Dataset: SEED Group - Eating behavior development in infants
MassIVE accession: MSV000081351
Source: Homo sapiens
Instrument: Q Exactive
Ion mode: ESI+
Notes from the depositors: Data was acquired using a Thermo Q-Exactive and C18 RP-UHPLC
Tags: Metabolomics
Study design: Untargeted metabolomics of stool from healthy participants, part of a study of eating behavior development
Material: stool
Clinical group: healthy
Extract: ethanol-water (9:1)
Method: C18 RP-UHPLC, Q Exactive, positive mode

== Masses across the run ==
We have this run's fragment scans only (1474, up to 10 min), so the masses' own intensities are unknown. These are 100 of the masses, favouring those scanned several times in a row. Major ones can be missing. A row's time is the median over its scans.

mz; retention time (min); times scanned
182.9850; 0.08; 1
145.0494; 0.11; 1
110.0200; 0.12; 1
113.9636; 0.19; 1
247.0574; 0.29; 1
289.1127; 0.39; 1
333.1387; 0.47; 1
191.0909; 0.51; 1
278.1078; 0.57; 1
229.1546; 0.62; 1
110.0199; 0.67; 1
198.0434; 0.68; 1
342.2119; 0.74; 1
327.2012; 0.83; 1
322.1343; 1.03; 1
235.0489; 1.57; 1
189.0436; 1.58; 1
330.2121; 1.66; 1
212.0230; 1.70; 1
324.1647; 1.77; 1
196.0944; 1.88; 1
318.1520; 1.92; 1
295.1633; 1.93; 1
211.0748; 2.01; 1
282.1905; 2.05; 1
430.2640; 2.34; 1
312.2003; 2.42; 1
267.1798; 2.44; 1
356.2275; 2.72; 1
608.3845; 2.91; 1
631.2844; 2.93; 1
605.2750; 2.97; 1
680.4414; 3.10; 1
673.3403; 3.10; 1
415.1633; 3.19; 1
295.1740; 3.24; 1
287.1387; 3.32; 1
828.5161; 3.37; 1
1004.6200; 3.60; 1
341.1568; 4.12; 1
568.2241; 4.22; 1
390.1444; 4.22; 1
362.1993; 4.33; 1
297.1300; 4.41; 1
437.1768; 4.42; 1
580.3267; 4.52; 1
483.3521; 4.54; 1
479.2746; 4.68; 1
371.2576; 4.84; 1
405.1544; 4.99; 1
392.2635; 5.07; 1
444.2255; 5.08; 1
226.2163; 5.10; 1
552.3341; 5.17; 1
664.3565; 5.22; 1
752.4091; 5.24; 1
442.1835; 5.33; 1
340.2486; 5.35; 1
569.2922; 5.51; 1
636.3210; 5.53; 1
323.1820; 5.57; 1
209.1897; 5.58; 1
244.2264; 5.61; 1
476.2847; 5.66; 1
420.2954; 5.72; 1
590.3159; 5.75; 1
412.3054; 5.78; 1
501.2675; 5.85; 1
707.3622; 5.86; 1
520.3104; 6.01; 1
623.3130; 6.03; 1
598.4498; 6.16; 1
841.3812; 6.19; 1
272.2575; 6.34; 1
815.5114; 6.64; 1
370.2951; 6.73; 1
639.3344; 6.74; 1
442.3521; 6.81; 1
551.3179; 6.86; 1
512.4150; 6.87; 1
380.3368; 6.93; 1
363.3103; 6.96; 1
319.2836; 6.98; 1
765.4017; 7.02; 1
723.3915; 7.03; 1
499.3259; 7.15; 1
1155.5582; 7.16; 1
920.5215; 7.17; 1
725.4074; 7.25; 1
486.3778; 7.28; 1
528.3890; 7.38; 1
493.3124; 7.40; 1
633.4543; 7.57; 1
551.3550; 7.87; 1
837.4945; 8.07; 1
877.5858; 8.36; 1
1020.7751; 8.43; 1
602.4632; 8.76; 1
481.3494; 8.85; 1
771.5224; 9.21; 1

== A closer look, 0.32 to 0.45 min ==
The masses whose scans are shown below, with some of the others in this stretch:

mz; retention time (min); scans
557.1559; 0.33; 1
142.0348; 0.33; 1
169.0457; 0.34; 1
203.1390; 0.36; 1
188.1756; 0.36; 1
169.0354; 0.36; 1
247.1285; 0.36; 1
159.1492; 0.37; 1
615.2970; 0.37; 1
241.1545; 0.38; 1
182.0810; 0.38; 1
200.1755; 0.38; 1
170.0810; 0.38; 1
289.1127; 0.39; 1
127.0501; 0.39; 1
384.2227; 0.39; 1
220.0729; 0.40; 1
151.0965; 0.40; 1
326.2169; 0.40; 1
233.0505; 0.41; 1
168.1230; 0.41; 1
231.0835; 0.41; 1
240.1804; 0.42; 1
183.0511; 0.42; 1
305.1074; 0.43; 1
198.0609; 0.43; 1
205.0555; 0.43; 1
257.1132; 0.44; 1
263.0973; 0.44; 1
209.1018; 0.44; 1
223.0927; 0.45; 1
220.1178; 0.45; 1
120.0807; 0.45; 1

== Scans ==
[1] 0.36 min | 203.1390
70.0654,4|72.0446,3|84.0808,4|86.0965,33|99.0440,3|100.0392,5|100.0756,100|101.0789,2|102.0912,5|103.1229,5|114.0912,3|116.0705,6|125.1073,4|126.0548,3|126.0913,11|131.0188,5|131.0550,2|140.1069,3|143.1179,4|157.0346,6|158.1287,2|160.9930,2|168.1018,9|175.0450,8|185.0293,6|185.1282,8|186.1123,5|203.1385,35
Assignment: The ion is C9H19N2O3+.
Fragment ions: 86.0965 C5H12N+; 100.0392 C4H6NO2+; 100.0756 C5H10NO+; 102.0912 C5H12NO+; 103.1229 C5H15N2+; 116.0705 C5H10NO2+; 125.1073 C7H13N2+; 126.0913 C7H12NO+; 168.1018 C9H14NO2+; 185.1282 C9H17N2O2+; 186.1123 C9H16NO3+; 203.1385 precursor

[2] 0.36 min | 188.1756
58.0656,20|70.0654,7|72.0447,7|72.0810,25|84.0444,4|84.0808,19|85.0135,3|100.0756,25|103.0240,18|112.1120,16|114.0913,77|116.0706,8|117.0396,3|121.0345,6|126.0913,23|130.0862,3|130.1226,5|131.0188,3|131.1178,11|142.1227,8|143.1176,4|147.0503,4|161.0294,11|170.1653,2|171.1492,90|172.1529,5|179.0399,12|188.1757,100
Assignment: Neutral formula C9H21N3O ([M+H]+); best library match N1-Acetylspermidine, SMILES CC(=O)NCCCNCCCCN.
Fragment ions: 58.0656 C3H8N+; 70.0654 C4H8N+; 72.0447 C3H6NO+; 72.0810 C4H10N+ (*CCCCN); 84.0808 C5H10N+; 100.0756 C5H10NO+ (*CCCNC(C)=O); 112.1120 C7H14N+; 114.0913 C6H12NO+; 130.1226 C7H16NO+; 131.1178 C6H15N2O+ (*CNCCCNC(C)=O); 142.1227 C8H16NO+; 143.1176 C7H15N2O+; 170.1653 C9H20N3+; 171.1492 C9H19N2O+; 188.1757 precursor

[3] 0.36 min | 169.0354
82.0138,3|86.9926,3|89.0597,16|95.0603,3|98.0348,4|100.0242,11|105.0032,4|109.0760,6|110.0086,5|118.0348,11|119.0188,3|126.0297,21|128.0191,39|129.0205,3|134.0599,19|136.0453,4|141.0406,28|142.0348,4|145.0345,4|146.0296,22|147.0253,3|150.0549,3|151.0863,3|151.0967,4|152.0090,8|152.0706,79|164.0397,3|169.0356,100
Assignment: The ion is C5H5N4O3+. This scan alone may not settle the call. Some main peaks are unassigned, so the spectrum may be mixed.

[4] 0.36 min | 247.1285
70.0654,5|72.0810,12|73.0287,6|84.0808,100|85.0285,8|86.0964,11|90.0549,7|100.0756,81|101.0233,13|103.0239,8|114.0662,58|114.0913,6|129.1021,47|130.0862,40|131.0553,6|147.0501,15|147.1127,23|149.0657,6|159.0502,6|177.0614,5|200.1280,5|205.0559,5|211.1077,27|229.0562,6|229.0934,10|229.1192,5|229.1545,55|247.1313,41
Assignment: Ion C10H19N2O5+, likely [M+H]+ of C10H18N2O5; structure open. Class: Carboxylic acids and derivatives.
Fragment ions: 70.0654 C4H8N+; 72.0810 C4H10N+; 73.0287 C3H5O2+; 84.0808 C5H10N+; 85.0285 C4H5O2+; 86.0964 C5H12N+; 90.0549 C3H8NO2+; 100.0756 C5H10NO+; 101.0233 C4H5O3+; 114.0913 C6H12NO+; 129.1021 C6H13N2O+; 130.0862 C6H12NO2+; 147.1127 C6H15N2O2+; 211.1077 C10H15N2O3+; 229.1192 C10H17N2O4+; 247.1313 precursor
Structure candidates for C10H18N2O5 [M+H]+, most likely first: 0.38 6-amino-2-(3-carboxypropanoylamino)hexanoic acid, NCCCCC(NC(=O)CCC(=O)O)C(=O)O; 0.62 other

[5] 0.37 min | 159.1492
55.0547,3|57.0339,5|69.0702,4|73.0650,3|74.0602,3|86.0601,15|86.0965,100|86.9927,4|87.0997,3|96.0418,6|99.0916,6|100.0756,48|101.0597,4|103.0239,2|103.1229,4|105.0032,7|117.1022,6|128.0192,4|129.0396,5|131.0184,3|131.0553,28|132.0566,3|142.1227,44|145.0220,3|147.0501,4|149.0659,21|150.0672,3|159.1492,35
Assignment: Ion C8H19N2O+, likely [M+H]+ of C8H18N2O; structure open.
Fragment ions: 57.0339 C3H5O+; 69.0702 C5H9+; 86.0601 C4H8NO+; 86.0965 C5H12N+; 99.0916 C5H11N2+; 100.0756 C5H10NO+; 103.1229 C5H15N2+; 117.1022 C5H13N2O+; 142.1227 C8H16NO+; 159.1492 precursor
Structure candidates for C8H18N2O [M+H]+, most likely first: 0.36 C3:0 Cadaverine, CCC(=O)NCCCCCN; 0.64 other

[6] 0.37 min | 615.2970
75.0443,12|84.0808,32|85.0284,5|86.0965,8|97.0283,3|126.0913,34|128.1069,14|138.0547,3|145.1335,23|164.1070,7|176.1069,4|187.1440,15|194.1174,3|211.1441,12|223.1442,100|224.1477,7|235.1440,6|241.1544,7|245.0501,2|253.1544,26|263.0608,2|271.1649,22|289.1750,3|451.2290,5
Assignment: Best ion formula, uncertain: C26H43N6O11+. This ion alone may not settle the call.
Fragment ions: 75.0443 C3H7O2+; 84.0808 C5H10N+; 85.0284 C4H5O2+; 86.0965 C5H12N+; 126.0913 C7H12NO+; 128.1069 C7H14NO+; 145.1335 C7H17N2O+; 164.1070 C10H14NO+; 187.1440 C9H19N2O2+; 211.1441 C11H19N2O2+; 223.1442 C12H19N2O2+; 235.1440 C13H19N2O2+; 241.1544 C12H21N2O3+; 253.1544 C13H21N2O3+; 271.1649 C13H23N2O4+

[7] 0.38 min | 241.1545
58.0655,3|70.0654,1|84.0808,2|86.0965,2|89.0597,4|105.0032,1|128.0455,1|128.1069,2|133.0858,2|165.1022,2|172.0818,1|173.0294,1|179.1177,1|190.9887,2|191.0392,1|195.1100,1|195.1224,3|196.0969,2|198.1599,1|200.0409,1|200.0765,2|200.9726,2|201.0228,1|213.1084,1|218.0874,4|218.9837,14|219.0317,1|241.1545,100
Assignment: Best ion formula, uncertain: C12H21N2O3+.

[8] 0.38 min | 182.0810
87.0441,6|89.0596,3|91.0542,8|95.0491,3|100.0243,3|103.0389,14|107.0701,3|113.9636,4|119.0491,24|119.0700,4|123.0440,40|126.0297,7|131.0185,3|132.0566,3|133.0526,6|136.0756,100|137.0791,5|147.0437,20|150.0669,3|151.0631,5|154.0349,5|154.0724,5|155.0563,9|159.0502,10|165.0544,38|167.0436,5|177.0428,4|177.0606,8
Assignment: Formula C9H11NO3, ion [M+H]+. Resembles Tyrosine (NC(Cc1ccc(O)cc1)C(=O)O) but not peak for peak; possibly an isomer.
Fragment ions: 91.0542 C7H7+; 95.0491 C6H7O+; 119.0491 C8H7O+; 123.0440 C7H7O2+; 136.0756 C8H10NO+; 147.0437 C9H7O2+; 165.0544 C9H9O3+

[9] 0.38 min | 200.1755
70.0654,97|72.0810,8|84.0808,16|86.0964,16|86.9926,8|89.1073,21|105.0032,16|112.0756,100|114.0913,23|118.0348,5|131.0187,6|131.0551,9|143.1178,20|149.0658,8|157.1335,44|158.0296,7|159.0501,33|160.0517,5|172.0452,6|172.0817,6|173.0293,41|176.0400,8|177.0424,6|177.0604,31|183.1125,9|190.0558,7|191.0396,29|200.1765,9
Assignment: Best ion formula, uncertain: C10H22N3O+.
Fragment ions: 70.0654 C4H8N+; 72.0810 C4H10N+; 84.0808 C5H10N+; 86.0964 C5H12N+; 89.1073 C4H13N2+; 112.0756 C6H10NO+; 114.0913 C6H12NO+; 143.1178 C7H15N2O+; 157.1335 C8H17N2O+; 200.1765 precursor

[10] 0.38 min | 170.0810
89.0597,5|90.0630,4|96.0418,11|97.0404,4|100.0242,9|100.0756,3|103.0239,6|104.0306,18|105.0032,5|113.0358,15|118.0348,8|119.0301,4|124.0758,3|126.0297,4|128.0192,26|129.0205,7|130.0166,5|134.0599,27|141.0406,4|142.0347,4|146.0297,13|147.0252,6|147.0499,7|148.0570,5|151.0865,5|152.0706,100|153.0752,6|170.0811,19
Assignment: Tentatively pyridoxine, Cc1ncc(CO)c(CO)c1O (C8H11NO3, [M+H]+).
Fragment ions: 89.0597 C4H9O2+; 134.0599 C8H8NO+; 152.0706 C8H10NO2+; 170.0811 precursor
Structure candidates for C8H11NO3 [M+H]+, most likely first: 0.58 pyridoxine, Cc1ncc(CO)c(CO)c1O; 0.42 other

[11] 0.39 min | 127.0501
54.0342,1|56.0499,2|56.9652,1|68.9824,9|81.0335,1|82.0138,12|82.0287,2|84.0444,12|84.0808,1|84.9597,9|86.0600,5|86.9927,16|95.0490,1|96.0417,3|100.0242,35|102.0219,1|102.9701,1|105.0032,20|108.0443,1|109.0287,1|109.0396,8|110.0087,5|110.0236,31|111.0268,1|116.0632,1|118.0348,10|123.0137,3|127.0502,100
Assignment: The ion is C5H7N2O2+. This scan alone may not settle the call.

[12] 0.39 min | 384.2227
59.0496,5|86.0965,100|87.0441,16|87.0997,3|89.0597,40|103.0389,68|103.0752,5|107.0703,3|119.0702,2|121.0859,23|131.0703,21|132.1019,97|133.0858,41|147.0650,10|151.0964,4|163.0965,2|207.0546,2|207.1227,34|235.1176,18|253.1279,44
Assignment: Tentative formulas, best first: C16H34NO9+ 0.84. Assuming C16H34NO9+: peaks explained: 253.1279 C10H21O7+, 235.1176 C10H19O6+, 207.1227 C9H19O5+, 151.0964 C6H15O4+, 147.0650 C6H11O4+, 131.0703 C6H11O3+, 103.0752 C5H11O2+, 103.0389 C4H7O3+, 89.0597 C4H9O2+, 87.0441 C4H7O2+, 59.0496 C3H7O+. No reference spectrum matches.

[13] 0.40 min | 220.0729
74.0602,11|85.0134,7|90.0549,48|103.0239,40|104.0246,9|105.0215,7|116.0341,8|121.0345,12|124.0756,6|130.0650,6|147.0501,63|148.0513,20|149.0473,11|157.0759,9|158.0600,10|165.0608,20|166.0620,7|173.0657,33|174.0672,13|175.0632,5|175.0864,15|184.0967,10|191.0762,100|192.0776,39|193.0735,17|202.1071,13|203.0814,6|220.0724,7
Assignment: Losses from the precursor: HCl to 184.0967. Fragments with one fitting formula: 157.0759 C10H9N2+, 130.0650 C9H8N+, 124.0756 C7H10NO+, 116.0341 C4H6NO3+, 90.0549 C3H8NO2+, 74.0602 C3H8NO+. Formula: undetermined. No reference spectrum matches.

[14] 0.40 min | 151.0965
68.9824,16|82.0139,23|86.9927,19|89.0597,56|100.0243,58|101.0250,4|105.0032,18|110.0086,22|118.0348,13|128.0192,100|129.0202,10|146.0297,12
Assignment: The ion is C6H15O4+. Some main peaks are unassigned, so the spectrum may be mixed.

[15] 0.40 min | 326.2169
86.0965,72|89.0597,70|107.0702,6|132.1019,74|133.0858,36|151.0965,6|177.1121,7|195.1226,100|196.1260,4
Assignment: The ion is C14H32NO7+. This ion alone may not settle the call.
Fragment ions: 86.0965 C5H12N+; 89.0597 C4H9O2+; 107.0702 C4H11O3+; 132.1019 C6H14NO2+; 151.0965 C6H15O4+; 177.1121 C8H17O4+; 195.1226 C8H19O5+

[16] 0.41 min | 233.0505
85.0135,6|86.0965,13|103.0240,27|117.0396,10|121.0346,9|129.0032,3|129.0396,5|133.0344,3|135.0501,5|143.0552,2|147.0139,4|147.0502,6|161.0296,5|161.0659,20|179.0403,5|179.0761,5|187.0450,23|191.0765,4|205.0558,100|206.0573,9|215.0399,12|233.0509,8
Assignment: Losses from the precursor: H2O to 215.0399, CO to 205.0558, CH2O2 to 187.0450. Formula: undetermined. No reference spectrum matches.

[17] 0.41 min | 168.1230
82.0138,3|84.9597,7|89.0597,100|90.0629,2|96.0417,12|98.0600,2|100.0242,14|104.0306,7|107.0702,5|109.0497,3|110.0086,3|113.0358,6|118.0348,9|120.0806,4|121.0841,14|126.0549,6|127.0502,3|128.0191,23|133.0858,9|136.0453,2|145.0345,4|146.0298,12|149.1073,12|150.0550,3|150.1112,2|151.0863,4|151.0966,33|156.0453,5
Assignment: Tentatively Triethylene glycol, OCCOCCOCCO (C6H14O4, [M+NH4]+).
Fragment ions: 89.0597 C4H9O2+; 107.0702 C4H11O3+; 151.0966 C6H15O4+
Structure candidates for C6H14O4 [M+NH4]+, most likely first: 0.67 Triethylene glycol, OCCOCCOCCO; 0.04 1-[1-(1-hydroxyethoxy)ethoxy]ethanol, CC(O)OC(C)OC(C)O; 0.29 other

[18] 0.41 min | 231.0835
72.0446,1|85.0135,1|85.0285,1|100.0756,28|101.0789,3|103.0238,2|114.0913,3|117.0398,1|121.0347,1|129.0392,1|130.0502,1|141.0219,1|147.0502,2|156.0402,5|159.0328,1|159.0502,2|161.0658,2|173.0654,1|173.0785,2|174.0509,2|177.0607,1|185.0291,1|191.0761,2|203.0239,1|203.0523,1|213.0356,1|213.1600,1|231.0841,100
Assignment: Best ion formula, uncertain: C8H16NaO6+. This ion alone may not settle the call.

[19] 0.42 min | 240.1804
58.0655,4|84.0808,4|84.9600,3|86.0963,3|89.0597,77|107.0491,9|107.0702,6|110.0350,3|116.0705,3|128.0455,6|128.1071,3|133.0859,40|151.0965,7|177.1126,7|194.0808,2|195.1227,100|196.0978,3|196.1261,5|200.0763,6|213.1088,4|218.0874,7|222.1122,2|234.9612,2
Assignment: Likely 3,6,9,12-Tetraoxatetradecan-1-ol, CCOCCOCCOCCOCCO (C10H22O5, [M+NH4]+). Class: Organooxygen compounds.
Fragment ions: 89.0597 C4H9O2+; 107.0491 C7H7O+; 107.0702 C4H11O3+ (*OCCOCCO); 151.0965 C6H15O4+ (*OCCOCCOCCO); 177.1126 C8H17O4+; 195.1227 C8H19O5+
Structure candidates for C10H22O5 [M+NH4]+, most likely first: 0.71 3,6,9,12-Tetraoxatetradecan-1-ol, CCOCCOCCOCCOCCO; 0.29 other

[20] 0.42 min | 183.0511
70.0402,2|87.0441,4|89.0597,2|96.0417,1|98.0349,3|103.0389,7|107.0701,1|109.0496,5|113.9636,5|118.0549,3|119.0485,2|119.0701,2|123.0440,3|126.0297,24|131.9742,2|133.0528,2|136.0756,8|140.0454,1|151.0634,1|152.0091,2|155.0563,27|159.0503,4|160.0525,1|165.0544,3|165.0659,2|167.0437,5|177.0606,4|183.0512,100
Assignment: Ion C6H7N4O3+, likely [M+H]+ of C6H6N4O3; structure open.
Fragment ions: 87.0441 C4H7O2+; 98.0349 C3H4N3O+; 126.0297 C4H4N3O2+; 140.0454 C5H6N3O2+; 155.0563 C5H7N4O2+; 183.0512 precursor
Structure candidates for C6H6N4O3 [M+H]+, most likely first: 0.25 1-methyluric acid, Cn1c(=O)[nH]c2[nH]c(=O)[nH]c2c1=O; 0.04 CN1C(=O)NC(=N)C(=NC=O)C1=O; 0.71 other

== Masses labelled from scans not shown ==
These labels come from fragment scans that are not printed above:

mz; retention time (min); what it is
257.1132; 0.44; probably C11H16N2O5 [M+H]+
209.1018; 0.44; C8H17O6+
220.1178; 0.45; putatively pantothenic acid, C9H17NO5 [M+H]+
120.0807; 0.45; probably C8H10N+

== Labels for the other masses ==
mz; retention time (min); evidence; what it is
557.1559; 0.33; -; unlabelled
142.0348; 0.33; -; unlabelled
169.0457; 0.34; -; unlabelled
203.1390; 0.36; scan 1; C9H19N2O3+
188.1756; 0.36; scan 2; putatively N1-Acetylspermidine, C9H21N3O [M+H]+
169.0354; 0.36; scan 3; probably C5H5N4O3+ (the spectrum may be mixed)
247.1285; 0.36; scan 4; probably C10H18N2O5 [M+H]+
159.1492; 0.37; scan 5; probably C8H18N2O [M+H]+
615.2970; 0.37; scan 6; tentatively C26H43N6O11+
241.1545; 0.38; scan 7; tentatively C12H21N2O3+
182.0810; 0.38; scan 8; tentatively Tyrosine or an isomer, C9H11NO3 [M+H]+
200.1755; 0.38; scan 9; tentatively C10H22N3O+
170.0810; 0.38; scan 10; tentatively pyridoxine, C8H11NO3 [M+H]+
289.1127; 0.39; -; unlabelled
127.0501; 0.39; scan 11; probably C5H7N2O2+
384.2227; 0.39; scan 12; unlabelled
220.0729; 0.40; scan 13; unlabelled
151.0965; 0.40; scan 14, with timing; probably [M+H]+ of the molecule that gives 168.1230 (tentatively Triethylene glycol), usually a lab contaminant
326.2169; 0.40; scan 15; probably C14H32NO7+
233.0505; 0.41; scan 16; unlabelled
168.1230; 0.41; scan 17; tentatively Triethylene glycol, C6H14O4 [M+NH4]+, usually a lab contaminant
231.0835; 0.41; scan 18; tentatively C8H16NaO6+
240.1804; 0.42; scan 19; likely 3,6,9,12-Tetraoxatetradecan-1-ol, C10H22O5 [M+NH4]+, usually a lab contaminant
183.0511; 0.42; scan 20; probably C6H6N4O3 [M+H]+
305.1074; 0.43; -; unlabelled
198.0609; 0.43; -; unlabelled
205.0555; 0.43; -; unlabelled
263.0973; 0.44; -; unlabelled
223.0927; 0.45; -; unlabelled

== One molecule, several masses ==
- At 0.41 min, 2 masses probably come from one molecule, tentatively Triethylene glycol (C6H14O4), usually a lab contaminant: 168.1230 [M+NH4]+ and 151.0965 [M+H]+.